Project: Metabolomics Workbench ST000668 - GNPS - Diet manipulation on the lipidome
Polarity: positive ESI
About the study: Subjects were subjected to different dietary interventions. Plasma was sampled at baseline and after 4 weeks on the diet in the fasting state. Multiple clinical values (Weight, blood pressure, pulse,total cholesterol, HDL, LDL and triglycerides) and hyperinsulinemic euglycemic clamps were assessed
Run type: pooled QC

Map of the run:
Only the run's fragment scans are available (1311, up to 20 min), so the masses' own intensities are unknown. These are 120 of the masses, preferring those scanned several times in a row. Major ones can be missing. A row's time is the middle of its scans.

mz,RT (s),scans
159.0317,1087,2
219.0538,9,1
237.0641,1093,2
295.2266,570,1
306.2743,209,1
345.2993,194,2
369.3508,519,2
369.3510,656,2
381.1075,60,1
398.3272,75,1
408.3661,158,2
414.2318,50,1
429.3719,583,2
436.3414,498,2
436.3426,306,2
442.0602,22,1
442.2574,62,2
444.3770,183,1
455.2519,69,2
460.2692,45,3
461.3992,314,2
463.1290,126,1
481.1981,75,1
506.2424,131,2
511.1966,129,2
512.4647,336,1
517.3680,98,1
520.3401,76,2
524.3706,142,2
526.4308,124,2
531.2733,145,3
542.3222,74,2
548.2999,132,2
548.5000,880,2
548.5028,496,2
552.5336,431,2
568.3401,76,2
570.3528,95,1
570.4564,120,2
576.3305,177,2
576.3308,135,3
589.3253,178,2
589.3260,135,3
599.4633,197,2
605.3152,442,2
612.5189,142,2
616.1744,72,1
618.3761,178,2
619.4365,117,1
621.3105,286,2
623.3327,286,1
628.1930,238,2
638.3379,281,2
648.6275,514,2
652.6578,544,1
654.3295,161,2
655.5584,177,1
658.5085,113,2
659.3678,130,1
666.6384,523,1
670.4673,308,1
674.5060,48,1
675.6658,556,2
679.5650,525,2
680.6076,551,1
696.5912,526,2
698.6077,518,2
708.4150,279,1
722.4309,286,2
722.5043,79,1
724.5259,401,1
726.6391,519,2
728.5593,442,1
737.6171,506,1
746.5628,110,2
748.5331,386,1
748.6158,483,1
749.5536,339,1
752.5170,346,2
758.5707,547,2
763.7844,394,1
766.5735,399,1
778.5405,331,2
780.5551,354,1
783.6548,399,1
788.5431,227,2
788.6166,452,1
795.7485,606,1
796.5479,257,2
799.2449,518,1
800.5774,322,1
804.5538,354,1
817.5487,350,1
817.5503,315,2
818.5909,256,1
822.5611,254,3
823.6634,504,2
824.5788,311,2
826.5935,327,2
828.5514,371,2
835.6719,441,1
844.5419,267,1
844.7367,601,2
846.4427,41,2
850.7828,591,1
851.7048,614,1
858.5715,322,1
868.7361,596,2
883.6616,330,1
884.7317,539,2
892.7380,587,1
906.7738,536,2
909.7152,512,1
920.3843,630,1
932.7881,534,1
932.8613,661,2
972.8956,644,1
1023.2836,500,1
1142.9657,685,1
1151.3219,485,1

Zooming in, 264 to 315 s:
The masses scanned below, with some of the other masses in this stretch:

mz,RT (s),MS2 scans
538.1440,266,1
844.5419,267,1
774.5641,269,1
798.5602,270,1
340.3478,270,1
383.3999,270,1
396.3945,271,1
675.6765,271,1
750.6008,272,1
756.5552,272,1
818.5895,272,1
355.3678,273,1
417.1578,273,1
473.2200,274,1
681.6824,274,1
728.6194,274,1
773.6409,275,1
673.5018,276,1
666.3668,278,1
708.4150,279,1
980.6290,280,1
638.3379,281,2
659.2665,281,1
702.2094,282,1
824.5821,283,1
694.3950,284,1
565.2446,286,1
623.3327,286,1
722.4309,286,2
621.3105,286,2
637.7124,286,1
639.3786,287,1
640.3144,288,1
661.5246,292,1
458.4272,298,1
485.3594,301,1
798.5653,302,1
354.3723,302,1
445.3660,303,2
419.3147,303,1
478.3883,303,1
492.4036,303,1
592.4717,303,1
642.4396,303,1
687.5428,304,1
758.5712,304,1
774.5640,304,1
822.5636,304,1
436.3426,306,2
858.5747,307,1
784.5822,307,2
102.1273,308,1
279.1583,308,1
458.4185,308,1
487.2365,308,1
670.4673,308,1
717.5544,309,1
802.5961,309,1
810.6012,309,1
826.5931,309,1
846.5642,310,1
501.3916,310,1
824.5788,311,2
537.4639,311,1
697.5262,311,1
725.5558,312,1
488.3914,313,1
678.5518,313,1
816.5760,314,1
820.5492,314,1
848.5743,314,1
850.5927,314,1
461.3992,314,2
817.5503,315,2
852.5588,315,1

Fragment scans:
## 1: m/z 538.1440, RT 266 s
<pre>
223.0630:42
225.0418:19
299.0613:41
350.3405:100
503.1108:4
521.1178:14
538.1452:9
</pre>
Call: Likely siloxane background ion.

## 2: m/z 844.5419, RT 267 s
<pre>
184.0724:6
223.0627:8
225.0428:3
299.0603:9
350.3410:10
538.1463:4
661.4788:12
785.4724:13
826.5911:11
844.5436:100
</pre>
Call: Tentatively the lipid PC 38:6;O (C46H80NO9P, [M+Na]+). Another ion of the same compound would help confirm this.
Peak assignments: 350.3410: C23H44NO+; 785.4724: C43H71NaO9P+; 844.5436: precursor

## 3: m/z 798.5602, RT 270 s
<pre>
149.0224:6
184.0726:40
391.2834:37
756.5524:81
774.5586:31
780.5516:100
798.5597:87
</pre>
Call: Probably PC 36:4;O, C44H80NO9P, as [M+H]+. This scan alone may not settle the call.
Peak assignments: 149.0224: C8H5O3+; 184.0726: C5H15NO4P+; 391.2834: C24H39O4+; 756.5524: C42H79NO8P+; 780.5516: C44H79NO8P+; 798.5597: precursor

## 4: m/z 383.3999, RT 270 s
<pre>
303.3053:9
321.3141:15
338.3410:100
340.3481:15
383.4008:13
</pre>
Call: Ion formula probably C24H51N2O+.
Peak assignments: 338.3410: C22H44NO+; 383.4008: precursor

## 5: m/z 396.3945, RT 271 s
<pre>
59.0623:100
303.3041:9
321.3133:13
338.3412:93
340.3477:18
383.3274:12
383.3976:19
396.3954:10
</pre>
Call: The ion is C24H50N3O+. Another ion of the same compound would help confirm this.

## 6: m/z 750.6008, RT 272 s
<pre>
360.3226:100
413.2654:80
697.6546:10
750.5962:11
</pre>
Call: Ranked ion formulas (unconfirmed): C41H85NO8P+ 0.34; C48H80NO5+ 0.20. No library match.

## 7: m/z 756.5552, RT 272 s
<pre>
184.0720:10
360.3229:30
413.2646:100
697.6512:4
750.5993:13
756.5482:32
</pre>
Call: Ion formula probably C42H79NO8P+. Likely class: Glycerophospholipids.
Candidates for C42H78NO8P [M+H]+, with the chance of each: CCCCCC=CCC=CCC=CCCCCCCCCC(=O)NCCOP(=O)(O)OCC(O)COC(=O)CCCCCCCCCCCCCC 0.08; other 0.92
Peak assignments: 184.0720: C5H15NO4P+; 413.2646: C19H42O7P+; 756.5482: precursor

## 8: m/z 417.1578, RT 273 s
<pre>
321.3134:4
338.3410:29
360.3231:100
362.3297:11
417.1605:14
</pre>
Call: Ion formula probably C19H31O6P2+. This scan alone may not settle the call. Some main peaks are unassigned, so the spectrum may be mixed.

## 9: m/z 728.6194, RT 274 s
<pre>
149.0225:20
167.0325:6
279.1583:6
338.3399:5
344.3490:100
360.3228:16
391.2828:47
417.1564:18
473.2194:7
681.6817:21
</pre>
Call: Ranked ion formulas (unconfirmed): C46H82NO5+ 0.35. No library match.

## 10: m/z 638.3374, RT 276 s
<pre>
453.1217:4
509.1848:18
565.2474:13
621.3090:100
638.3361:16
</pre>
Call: Ion formula probably C33H54NO7P2+.
Candidates for C33H50O7P2 [M+NH4]+, with the chance of each: CC(C)(C)c1ccc(OP2OCC3(CO2)COP(=O)(Oc2ccc(C(C)(C)C)cc2C(C)(C)C)OC3)c(C(C)(C)C)c1 0.39; other 0.61
Peak assignments: 453.1217: C21H27O7P2+; 509.1848: C25H35O7P2+; 565.2474: C29H43O7P2+; 621.3090: C33H51O7P2+; 638.3361: precursor

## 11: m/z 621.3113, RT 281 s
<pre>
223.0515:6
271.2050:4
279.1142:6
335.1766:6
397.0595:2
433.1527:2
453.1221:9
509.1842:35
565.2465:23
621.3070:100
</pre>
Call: C33H51O7P2+; most likely C33H50O7P2 as [M+H]+. No structure assigned. Likely class: Benzene and substituted derivatives.
Peak assignments: 223.0515: C11H12O3P+; 271.2050: C19H27O+; 397.0595: C17H19O7P2+; 433.1527: C19H31O7P2+; 453.1221: C21H27O7P2+; 509.1842: C25H35O7P2+; 565.2465: C29H43O7P2+; 621.3070: precursor

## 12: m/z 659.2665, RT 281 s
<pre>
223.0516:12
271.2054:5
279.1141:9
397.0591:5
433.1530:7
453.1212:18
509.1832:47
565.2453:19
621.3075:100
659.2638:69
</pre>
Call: Appears at about the same time as scan 11, and the two masses fit one molecule, C33H50O7P2, as [M+H]+ there and [M+K]+ here. That would make the ion C33H50KO7P2+.

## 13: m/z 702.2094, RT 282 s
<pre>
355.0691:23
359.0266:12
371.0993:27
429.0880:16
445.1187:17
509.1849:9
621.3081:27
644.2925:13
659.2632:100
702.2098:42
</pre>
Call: Likely siloxane background ion. This scan alone may not settle the call.

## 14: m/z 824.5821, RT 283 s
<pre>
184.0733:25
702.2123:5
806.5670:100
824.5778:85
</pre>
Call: Tentatively the lipid PC 38:5;O (C46H82NO9P, [M+H]+).
Peak assignments: 184.0733: C5H15NO4P+; 806.5670: C46H81NO8P+; 824.5778: precursor

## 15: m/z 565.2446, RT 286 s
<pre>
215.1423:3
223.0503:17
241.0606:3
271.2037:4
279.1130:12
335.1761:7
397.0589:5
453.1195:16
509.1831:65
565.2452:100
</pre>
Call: Ion formula probably C29H43O7P2+.
Peak assignments: 215.1423: C15H19O+; 241.0606: C11H14O4P+; 271.2037: C19H27O+; 397.0589: C17H19O7P2+; 453.1195: C21H27O7P2+; 509.1831: C25H35O7P2+; 565.2452: precursor

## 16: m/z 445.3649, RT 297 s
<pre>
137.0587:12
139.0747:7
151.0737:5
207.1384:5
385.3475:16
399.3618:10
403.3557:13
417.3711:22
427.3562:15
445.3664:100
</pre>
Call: The ion is C29H49O3+. Likely class: Prenol lipids.
Candidates for C29H48O3 [M+H]+, with the chance of each: CC(=O)Oc1cc(C)c2c(c1)CCC(C)(CCCC(C)CCCC(C)CCCC(C)C)O2 0.17; CC(=CCC1=C(C)C(=O)C2(C)OC2(C)C1=O)CCCC(C)CCCC(C)CCCC(C)C 0.05; Cc1c(C)c2c(c(C)c1O)CC(=O)C(C)(CCCC(C)CCCC(C)CCCC(C)C)O2 0.03; other 0.75
Peak assignments: 137.0587: C8H9O2+; 139.0747: C8H11O2+; 207.1384: C13H19O2+; 385.3475: C27H45O+; 399.3618: C28H47O+; 403.3557: C27H47O2+; 417.3711: C28H49O2+; 427.3562: C29H47O2+; 445.3664: precursor

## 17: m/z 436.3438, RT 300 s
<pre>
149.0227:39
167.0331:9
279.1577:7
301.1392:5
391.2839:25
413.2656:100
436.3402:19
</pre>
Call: The ion is C26H46NO4+. This scan alone may not settle the call. Some main peaks are unassigned, so the spectrum may be mixed.

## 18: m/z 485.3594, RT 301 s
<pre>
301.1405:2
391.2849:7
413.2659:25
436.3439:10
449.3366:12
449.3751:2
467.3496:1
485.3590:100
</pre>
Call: Ion formula probably C29H50NaO4+. Another ion of the same compound would help confirm this.
Peak assignments: 301.1405: C16H22NaO4+; 391.2849: C24H39O4+; 413.2659: C24H38NaO4+; 467.3496: C29H48NaO3+; 485.3590: precursor

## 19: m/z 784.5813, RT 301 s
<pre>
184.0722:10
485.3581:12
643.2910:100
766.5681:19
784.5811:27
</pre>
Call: Ion formula probably C44H83NO8P+. Some main peaks are unassigned, so the spectrum may be mixed.

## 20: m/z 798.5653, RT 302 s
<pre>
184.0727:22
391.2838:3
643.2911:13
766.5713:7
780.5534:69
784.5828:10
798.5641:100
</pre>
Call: C44H81NO9P+; most likely C44H80NO9P as [M+H]+. No structure assigned.
Peak assignments: 184.0727: C5H15NO4P+; 391.2838: C24H39O4+; 780.5534: C44H79NO8P+; 798.5641: precursor

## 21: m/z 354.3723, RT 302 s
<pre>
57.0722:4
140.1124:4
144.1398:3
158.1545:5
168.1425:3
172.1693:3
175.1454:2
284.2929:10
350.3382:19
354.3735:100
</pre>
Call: Ion formula probably C23H48NO+.

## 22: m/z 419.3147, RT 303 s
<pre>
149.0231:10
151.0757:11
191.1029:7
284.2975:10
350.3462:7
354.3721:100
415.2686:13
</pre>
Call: The ion is C26H43O4+. This scan alone may not settle the call. Some main peaks are unassigned, so the spectrum may be mixed.

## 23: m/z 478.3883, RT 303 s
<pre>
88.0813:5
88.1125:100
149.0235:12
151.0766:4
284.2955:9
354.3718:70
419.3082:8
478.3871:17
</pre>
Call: Ion formula probably C29H52NO4+.
Peak assignments: 88.1125: C5H14N+; 149.0235: C8H5O3+; 284.2955: C18H38NO+; 354.3718: C23H48NO+; 478.3871: precursor

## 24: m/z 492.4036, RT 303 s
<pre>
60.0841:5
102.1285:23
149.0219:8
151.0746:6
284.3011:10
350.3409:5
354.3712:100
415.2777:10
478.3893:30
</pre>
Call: The ion is C30H54NO4+. This scan alone may not settle the call.
Peak assignments: 102.1285: C6H16N+; 149.0219: C8H5O3+; 151.0746: C9H11O2+; 350.3409: C23H44NO+; 354.3712: C23H48NO+; 478.3893: C29H52NO4+

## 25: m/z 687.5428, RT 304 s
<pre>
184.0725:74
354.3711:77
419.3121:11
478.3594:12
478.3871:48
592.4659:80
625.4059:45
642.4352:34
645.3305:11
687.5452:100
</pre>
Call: Fragments are those of a sphingomyelin. Mass fits SM 33:2;O2, C38H75N2O6P, as [M+H]+. Only the total of carbons and double bonds is known.
Peak assignments: 184.0725: C5H15NO4P+; 354.3711: C23H48NO+; 592.4659: C32H67NO6P+; 687.5452: precursor

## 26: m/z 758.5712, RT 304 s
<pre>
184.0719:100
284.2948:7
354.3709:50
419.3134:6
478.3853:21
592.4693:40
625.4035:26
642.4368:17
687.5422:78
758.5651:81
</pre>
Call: Fragments are those of a phosphatidylcholine. Mass fits PC 34:2, C42H80NO8P, as [M+H]+. Only the total of carbons and double bonds is known.
Peak assignments: 184.0719: C5H15NO4P+; 284.2948: C18H38NO+; 354.3709: C23H48NO+; 419.3134: C26H43O4+; 758.5651: precursor

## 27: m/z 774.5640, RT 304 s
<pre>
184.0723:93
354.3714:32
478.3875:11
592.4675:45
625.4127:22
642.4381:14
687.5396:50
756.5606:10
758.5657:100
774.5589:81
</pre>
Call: Ion formula probably C42H81NO9P+.
Peak assignments: 184.0723: C5H15NO4P+; 354.3714: C23H48NO+; 478.3875: C29H52NO4+; 642.4381: C39H63O5P+•; 774.5589: precursor

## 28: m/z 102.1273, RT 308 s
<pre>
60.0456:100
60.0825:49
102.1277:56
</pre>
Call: Ion formula probably C6H16N+. Some main peaks are unassigned, so the spectrum may be mixed.

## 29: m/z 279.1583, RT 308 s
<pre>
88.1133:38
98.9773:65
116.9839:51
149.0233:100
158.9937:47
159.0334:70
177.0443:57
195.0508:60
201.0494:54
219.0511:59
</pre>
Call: C16H23O4+; most likely C16H22O4 as [M+H]+. No structure assigned. Some main peaks are unassigned, so the spectrum may be mixed.

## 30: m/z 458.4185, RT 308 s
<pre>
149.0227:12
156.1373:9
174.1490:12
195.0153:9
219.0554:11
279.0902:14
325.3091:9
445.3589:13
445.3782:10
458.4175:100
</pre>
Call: Ion formula probably C27H56NO4+. This scan alone may not settle the call.

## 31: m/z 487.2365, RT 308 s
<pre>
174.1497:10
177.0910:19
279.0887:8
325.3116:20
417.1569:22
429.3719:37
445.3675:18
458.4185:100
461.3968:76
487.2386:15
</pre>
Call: No formula scored well. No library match.

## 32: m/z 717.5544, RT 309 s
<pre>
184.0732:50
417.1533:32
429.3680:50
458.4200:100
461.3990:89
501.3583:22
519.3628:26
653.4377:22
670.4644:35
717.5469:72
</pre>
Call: Tentatively the lipid SM 34:2;O3 (C39H77N2O7P, [M+H]+).
Peak assignments: 184.0732: C5H15NO4P+; 429.3680: C24H49N2O4+; 458.4200: C27H56NO4+; 461.3990: C30H53O3+; 717.5469: precursor

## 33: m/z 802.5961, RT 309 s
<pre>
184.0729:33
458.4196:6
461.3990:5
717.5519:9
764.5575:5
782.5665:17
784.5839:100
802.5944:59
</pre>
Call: Tentatively the lipid PC 36:2;O (C44H84NO9P, [M+H]+).
Peak assignments: 184.0729: C5H15NO4P+; 458.4196: C27H56NO4+; 461.3990: C30H53O3+; 784.5839: C44H83NO8P+; 802.5944: precursor

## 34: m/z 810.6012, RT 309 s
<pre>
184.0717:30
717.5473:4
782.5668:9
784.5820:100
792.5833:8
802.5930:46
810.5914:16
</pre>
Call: C46H85NO8P+; most likely C46H84NO8P as [M+H]+. No structure assigned.
Peak assignments: 184.0717: C5H15NO4P+; 782.5668: C44H81NO8P+; 784.5820: C44H83NO8P+; 792.5833: C46H83NO7P+; 810.5914: precursor

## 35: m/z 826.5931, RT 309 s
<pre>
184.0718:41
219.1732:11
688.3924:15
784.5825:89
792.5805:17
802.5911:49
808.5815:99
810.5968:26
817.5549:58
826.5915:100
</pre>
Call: Precursor loses H2O to 808.5815, C2H2O to 784.5825. No formula scored well. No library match.

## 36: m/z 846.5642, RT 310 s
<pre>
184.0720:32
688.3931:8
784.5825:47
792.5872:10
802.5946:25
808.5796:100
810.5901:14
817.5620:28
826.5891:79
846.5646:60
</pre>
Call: Appears at about the same time as scan 33, and the two masses fit one molecule, C44H84NO9P, as [M+H]+ there and [M+2Na-H]+ here. Going by this scan only: Ion formula probably C46H82NNaO9P+. This scan alone may not settle the call. Some main peaks are unassigned, so the spectrum may be mixed.

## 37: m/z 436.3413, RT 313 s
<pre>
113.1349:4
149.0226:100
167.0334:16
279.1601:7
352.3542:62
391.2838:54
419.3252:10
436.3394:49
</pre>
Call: The ion is C26H46NO4+.
Peak assignments: 149.0226: C8H5O3+; 167.0334: C8H7O4+; 279.1601: C16H23O4+; 352.3542: C23H46NO+; 391.2838: C24H39O4+; 436.3394: precursor

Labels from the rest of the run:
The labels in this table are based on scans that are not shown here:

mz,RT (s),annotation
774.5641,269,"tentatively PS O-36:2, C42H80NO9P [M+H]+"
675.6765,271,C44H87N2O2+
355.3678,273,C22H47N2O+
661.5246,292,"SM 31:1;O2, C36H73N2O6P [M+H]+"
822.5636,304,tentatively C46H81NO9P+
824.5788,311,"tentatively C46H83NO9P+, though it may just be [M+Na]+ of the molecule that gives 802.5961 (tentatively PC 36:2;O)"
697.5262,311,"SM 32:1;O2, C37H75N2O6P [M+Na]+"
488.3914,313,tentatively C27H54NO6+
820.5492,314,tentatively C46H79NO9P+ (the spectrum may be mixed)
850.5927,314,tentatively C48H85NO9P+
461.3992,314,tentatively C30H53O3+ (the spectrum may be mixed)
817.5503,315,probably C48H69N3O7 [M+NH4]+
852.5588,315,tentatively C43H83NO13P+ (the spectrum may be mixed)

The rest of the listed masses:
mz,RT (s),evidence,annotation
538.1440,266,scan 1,probably a siloxane background ion
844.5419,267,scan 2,"tentatively PC 38:6;O, C46H80NO9P [M+Na]+"
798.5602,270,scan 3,"likely PC 36:4;O, C44H80NO9P [M+H]+"
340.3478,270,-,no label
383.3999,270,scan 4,tentatively C24H51N2O+
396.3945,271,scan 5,probably C24H50N3O+
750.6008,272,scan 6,no label
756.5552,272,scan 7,tentatively C42H79NO8P+
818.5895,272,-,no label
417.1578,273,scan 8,tentatively C19H31O6P2+ (the spectrum may be mixed)
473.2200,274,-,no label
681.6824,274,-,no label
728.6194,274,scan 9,no label
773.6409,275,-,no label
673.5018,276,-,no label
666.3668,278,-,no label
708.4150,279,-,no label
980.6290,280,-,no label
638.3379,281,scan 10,tentatively C33H54NO7P2+
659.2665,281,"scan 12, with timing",probably [M+K]+ of the molecule that gives 621.3105 (C33H50O7P2)
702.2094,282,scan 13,probably a siloxane background ion
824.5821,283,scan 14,"tentatively PC 38:5;O, C46H82NO9P [M+H]+"
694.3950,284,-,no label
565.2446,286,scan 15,tentatively C29H43O7P2+
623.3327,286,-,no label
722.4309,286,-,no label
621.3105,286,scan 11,probably C33H50O7P2 [M+H]+
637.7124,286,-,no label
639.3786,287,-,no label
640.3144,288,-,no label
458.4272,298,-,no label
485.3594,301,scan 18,tentatively C29H50NaO4+
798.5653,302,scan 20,probably C44H80NO9P [M+H]+
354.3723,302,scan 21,tentatively C23H48NO+
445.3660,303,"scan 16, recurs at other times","C29H49O3+ (perhaps background, or a peak's tail)"
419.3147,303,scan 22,probably C26H43O4+ (the spectrum may be mixed)
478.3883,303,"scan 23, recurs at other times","tentatively C29H52NO4+ (perhaps background, or a peak's tail)"
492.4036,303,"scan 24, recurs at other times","probably C30H54NO4+ (perhaps background, or a peak's tail)"
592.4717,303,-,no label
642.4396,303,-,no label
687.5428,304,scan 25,"SM 33:2;O2, C38H75N2O6P [M+H]+"
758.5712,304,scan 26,"PC 34:2, C42H80NO8P [M+H]+"
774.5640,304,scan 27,tentatively C42H81NO9P+
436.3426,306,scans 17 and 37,probably C26H46NO4+ (the spectrum may be mixed)
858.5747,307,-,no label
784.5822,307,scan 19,tentatively C44H83NO8P+ (the spectrum may be mixed)
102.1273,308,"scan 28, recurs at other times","tentatively C6H16N+ (the spectrum may be mixed) (perhaps background, or a peak's tail)"
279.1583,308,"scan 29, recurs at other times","probably C16H22O4 [M+H]+ (the spectrum may be mixed) (perhaps background, or a peak's tail)"
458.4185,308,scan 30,tentatively C27H56NO4+
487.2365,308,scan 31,no label
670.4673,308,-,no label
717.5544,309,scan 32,"tentatively SM 34:2;O3, C39H77N2O7P [M+H]+"
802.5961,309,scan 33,"tentatively PC 36:2;O, C44H84NO9P [M+H]+"
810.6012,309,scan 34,probably C46H84NO8P [M+H]+
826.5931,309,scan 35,no label
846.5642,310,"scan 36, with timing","tentatively C46H82NNaO9P+ (the spectrum may be mixed), though it may just be [M+2Na-H]+ of the molecule that gives 802.5961 (tentatively PC 36:2;O)"
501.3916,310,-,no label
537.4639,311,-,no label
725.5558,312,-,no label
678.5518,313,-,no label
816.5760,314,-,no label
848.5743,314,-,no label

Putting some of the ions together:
- At 286 s, 2 masses probably come from one molecule, C33H50O7P2: 621.3105 [M+H]+ and 659.2665 [M+K]+.